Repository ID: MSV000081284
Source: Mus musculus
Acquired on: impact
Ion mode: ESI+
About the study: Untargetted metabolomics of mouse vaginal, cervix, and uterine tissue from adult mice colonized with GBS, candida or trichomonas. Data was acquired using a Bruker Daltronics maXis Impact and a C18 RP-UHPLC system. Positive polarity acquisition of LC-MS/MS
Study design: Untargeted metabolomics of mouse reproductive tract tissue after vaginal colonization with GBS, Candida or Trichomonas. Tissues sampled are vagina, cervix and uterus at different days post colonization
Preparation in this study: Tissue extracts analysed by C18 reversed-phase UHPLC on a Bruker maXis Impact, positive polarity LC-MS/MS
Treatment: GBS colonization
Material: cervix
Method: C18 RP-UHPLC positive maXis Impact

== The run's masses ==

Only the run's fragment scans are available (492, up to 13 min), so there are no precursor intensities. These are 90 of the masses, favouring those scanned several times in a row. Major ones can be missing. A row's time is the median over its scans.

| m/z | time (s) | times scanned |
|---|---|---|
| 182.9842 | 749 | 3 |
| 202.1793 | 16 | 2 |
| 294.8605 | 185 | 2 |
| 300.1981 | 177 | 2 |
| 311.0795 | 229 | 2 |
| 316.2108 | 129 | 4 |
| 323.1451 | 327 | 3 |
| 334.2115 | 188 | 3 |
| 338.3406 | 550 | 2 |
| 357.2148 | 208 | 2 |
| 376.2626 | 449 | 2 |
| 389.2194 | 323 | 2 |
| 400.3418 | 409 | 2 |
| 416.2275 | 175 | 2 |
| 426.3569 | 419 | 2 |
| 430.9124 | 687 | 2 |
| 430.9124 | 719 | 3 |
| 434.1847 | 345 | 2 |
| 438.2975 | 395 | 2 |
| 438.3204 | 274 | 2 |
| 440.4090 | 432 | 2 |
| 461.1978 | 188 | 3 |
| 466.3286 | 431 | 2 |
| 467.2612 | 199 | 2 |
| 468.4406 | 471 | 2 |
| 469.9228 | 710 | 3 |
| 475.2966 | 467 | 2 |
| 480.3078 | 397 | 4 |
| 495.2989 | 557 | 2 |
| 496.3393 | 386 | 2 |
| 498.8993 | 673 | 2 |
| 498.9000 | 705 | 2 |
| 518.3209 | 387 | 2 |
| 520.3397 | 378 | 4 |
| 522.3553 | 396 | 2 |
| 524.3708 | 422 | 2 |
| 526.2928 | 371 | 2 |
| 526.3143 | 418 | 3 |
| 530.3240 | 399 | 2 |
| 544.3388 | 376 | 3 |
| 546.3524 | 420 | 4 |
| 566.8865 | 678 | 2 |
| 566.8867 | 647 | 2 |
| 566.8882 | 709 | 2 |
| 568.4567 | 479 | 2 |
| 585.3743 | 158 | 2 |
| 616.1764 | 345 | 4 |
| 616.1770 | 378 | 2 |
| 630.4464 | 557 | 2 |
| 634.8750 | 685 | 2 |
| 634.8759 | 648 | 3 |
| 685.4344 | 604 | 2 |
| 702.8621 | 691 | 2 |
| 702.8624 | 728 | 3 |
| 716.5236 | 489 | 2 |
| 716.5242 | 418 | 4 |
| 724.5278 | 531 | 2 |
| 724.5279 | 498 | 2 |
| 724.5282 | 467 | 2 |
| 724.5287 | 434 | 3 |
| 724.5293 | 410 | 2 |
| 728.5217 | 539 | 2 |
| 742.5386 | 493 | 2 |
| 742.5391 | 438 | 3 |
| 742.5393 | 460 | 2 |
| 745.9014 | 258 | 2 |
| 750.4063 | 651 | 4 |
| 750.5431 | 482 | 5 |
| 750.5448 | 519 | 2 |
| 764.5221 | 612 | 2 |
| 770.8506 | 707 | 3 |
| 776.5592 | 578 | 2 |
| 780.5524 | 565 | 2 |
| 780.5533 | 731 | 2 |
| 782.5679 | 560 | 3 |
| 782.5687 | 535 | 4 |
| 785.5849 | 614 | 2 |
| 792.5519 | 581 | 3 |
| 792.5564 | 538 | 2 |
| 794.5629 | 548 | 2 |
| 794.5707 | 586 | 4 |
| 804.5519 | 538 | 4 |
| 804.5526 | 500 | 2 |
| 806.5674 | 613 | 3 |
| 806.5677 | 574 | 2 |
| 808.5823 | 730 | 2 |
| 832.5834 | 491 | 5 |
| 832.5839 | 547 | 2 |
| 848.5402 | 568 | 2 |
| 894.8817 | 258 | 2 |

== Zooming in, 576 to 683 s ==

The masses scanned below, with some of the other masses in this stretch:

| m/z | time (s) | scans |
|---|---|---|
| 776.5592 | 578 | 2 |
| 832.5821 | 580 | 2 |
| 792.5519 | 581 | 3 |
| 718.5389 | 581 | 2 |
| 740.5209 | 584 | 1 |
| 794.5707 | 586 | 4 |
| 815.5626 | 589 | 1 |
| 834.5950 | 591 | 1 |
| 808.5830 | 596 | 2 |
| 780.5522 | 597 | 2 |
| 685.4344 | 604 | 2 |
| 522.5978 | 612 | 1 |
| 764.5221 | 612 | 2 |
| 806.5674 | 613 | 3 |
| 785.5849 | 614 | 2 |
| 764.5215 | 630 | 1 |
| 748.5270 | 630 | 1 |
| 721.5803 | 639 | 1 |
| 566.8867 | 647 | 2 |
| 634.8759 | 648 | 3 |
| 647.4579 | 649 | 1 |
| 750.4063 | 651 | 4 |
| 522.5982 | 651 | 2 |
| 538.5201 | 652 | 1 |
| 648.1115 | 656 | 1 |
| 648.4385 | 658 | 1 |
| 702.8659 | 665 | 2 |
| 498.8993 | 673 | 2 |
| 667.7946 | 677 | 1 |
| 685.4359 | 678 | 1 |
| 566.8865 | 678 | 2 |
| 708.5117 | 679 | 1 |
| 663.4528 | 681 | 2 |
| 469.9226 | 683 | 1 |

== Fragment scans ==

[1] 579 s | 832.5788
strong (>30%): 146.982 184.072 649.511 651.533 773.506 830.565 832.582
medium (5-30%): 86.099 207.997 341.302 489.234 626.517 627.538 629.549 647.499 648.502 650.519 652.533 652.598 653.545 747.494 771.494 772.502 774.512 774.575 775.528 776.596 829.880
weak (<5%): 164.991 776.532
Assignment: Tentative composition C46H84NNaO8P+. (p = 0.61). Likely class: Glycerophospholipids.
Assigned peaks: m/z 832.582 C46H84NNaO8P+ precursor; m/z 775.528 C43H77NaO8P+; m/z 773.506 C43H75NaO8P+; m/z 747.494 C41H73NaO8P+; m/z 652.533 C42H70NO4+; m/z 626.517 C40H68NO4+; m/z 207.997 C3H8NNaO6P+; m/z 146.982 C2H5NaO4P+

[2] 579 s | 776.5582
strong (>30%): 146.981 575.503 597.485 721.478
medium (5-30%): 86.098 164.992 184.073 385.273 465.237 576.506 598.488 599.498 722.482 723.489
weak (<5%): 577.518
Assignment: Tentative composition C45H79NO7P+. Much of the strong signal is not assigned to this ion.

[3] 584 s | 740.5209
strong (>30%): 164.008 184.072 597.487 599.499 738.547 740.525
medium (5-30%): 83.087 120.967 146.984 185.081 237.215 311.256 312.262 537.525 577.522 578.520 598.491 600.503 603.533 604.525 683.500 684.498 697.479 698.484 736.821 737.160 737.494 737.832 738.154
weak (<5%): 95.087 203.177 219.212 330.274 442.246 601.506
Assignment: The ion is C39H76NNaO8P+. (p = 0.96). Likely class: Glycerophospholipids. This ion alone may not settle the call.
Assigned peaks: m/z 740.525 C39H76NNaO8P+ precursor; m/z 697.479 C37H71NaO8P+; m/z 603.533 C37H72NaO4+; m/z 599.499 C37H68NaO4+; m/z 577.522 C37H69O4+; m/z 537.525 C35H69O3+; m/z 185.081 C9H13O4+; m/z 164.008 C2H8NNaO4P+; m/z 146.984 C4H4O4P+

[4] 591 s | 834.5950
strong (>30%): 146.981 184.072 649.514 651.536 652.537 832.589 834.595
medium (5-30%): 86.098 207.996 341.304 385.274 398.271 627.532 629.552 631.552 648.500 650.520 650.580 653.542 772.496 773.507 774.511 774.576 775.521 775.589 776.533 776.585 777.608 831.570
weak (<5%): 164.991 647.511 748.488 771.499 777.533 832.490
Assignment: The ion is C48H85NO8P+. This scan alone may not settle the call.

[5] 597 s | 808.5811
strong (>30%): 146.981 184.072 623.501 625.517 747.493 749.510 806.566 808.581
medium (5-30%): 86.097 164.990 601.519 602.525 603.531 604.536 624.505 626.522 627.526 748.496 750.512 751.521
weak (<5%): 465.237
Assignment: Tentative composition C44H84NNaO8P+. (p = 0.52). Likely class: Glycerophospholipids.
Assigned peaks: m/z 808.581 C44H84NNaO8P+ precursor; m/z 751.521 C41H77NaO8P+; m/z 749.510 C41H75NaO8P+; m/z 465.237 C23H39NaO6P+; m/z 146.981 C2H5NaO4P+; m/z 86.097 C5H12N+

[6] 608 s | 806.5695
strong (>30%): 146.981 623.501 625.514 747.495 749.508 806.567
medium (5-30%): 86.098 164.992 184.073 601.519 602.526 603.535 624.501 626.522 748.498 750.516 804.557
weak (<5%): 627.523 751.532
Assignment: Tentative composition C46H81NO8P+. (p = 0.63). Likely class: Glycerophospholipids.
Assigned peaks: m/z 806.567 C46H81NO8P+ precursor; m/z 750.516 C43H75O8P+•; m/z 749.508 C43H74O8P+; m/z 747.495 C43H72O8P+; m/z 624.501 C40H66NO4+; m/z 603.535 C39H71O4+; m/z 601.519 C39H69O4+

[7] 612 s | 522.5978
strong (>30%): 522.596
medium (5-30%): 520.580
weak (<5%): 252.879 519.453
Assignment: The ion is C36H76N+.

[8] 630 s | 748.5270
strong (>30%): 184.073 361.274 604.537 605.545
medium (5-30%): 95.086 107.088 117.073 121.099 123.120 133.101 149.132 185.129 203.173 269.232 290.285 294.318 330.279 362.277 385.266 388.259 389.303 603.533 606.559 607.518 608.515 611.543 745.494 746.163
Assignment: The ion is C43H75NO7P+. (p = 0.91). Likely class: Glycerophospholipids. This scan alone may not settle the call.
Assigned peaks: m/z 611.543 C41H71O3+; m/z 608.515 C37H71NO3P+; m/z 603.533 C39H71O4+; m/z 389.303 C25H41O3+; m/z 388.259 C20H39NO4P+; m/z 361.274 C23H37O3+; m/z 330.279 C22H36NO+; m/z 290.285 C20H36N+; m/z 149.132 C11H17+; m/z 133.101 C10H13+; m/z 95.086 C7H11+

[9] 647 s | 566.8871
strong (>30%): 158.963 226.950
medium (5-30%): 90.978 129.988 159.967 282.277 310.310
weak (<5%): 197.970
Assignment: Reads as salt cluster ion. (p = 0.80)

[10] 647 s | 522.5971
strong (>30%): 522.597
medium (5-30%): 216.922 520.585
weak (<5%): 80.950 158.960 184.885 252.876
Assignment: The ion is C36H76N+.

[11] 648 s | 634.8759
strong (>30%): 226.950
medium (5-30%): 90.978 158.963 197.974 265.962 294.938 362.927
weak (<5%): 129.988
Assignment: Reads as salt cluster ion. (p = 0.80)

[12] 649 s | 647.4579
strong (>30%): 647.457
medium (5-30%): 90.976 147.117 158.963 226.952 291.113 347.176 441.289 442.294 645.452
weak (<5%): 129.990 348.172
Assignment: Likely formula C42H63O3P ([M+H]+, ion C42H64O3P+). (p = 0.80). Likely class: Benzene and substituted derivatives.
Assigned peaks: m/z 347.176 C20H28O3P+; m/z 291.113 C16H20O3P+; m/z 147.117 C11H15+
Structure candidates for C42H63O3P [M+H]+, most likely first: Irgafos 168, CC(C)(C)c1ccc(OP(Oc2ccc(C(C)(C)C)cc2C(C)(C)C)Oc2ccc(C(C)(C)C)cc2C(C)(C)C)c(C(C)(C)C)c1 (11%); tris(3,5-ditert-butylphenyl) phosphite, CC(C)(C)c1cc(OP(Oc2cc(C(C)(C)C)cc(C(C)(C)C)c2)Oc2cc(C(C)(C)C)cc(C(C)(C)C)c2)cc(C(C)(C)C)c1 (5%); not listed (84%)

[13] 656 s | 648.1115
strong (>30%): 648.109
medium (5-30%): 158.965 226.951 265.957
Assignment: Reads as inorganic or metal-containing ion. This scan alone may not settle the call. (p = 0.78)

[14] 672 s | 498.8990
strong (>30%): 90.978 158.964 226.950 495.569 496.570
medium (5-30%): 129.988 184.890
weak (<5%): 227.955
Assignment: Reads as salt cluster ion. (p = 0.80)

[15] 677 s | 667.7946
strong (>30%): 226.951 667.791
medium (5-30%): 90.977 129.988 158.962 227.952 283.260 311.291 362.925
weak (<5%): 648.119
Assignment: Reads as inorganic or metal-containing ion. (p = 0.80)

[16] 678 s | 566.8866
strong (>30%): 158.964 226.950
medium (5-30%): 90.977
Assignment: Reads as salt cluster ion. (p = 0.80)

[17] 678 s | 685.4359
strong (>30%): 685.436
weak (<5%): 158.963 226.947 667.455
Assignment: The ion is C42H63NaO4P+. This ion alone may not settle the call.

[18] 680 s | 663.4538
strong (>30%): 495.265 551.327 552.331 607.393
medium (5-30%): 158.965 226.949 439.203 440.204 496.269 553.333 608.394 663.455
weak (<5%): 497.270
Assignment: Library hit: Tris(2,4-di-tert-butylphenyl)phosphate; C42H63O4P; [M+H]+; CC(C)(C)c1ccc(OP(=O)(Oc2ccc(C(C)(C)C)cc2C(C)(C)C)Oc2ccc(C(C)(C)C)cc2C(C)(C)C)c(C(C)(C)C)c1. Belongs to Organic acids and derivatives / Organic phosphoric acids and derivatives.
Assigned peaks: m/z 663.455 C42H64O4P+ precursor; m/z 607.393 C38H56O4P+; m/z 551.327 C34H48O4P+; m/z 495.265 C30H40O4P+; m/z 439.203 C26H32O4P+

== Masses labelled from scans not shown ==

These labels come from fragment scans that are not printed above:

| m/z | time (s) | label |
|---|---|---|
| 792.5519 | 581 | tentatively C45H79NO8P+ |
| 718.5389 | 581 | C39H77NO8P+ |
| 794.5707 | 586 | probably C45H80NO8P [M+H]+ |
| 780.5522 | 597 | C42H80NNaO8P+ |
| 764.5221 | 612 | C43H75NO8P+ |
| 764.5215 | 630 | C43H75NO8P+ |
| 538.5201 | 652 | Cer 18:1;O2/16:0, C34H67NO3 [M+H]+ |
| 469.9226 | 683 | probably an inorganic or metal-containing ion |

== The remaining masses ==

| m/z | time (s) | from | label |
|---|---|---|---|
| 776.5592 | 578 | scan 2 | tentatively C45H79NO7P+ (the spectrum may be mixed) |
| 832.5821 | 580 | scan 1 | tentatively C46H84NNaO8P+ |
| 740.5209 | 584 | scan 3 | probably C39H76NNaO8P+ |
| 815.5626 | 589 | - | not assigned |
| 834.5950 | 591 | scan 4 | probably C48H85NO8P+ |
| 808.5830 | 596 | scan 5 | tentatively C44H84NNaO8P+ |
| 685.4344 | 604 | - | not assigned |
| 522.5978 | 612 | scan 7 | probably C36H76N+ |
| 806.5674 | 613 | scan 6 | tentatively C46H81NO8P+ |
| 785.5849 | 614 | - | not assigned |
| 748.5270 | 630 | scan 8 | probably C43H75NO7P+ |
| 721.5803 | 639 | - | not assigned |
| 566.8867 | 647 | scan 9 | probably a salt cluster ion |
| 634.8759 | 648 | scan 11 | probably a salt cluster ion |
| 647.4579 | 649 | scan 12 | probably C42H63O3P [M+H]+ |
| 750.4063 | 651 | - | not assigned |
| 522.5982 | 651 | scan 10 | probably C36H76N+ |
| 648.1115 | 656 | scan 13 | probably an inorganic or metal-containing ion |
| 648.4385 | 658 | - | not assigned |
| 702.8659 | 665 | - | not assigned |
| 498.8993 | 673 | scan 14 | probably a salt cluster ion |
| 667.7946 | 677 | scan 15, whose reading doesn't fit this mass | not assigned |
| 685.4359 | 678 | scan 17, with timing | probably [M+Na]+ of the molecule that gives 663.4528 (putatively Tris(2,4-di-tert-butylphenyl)phosphate), usually a lab contaminant |
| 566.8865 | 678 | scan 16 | probably a salt cluster ion |
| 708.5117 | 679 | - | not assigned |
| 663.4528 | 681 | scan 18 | putatively Tris(2,4-di-tert-butylphenyl)phosphate, C42H63O4P [M+H]+, usually a lab contaminant |

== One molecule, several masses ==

- At 681 s, 2 masses probably come from one molecule, putatively Tris(2,4-di-tert-butylphenyl)phosphate (C42H63O4P), usually a lab contaminant: 663.4528 [M+H]+ and 685.4359 [M+Na]+.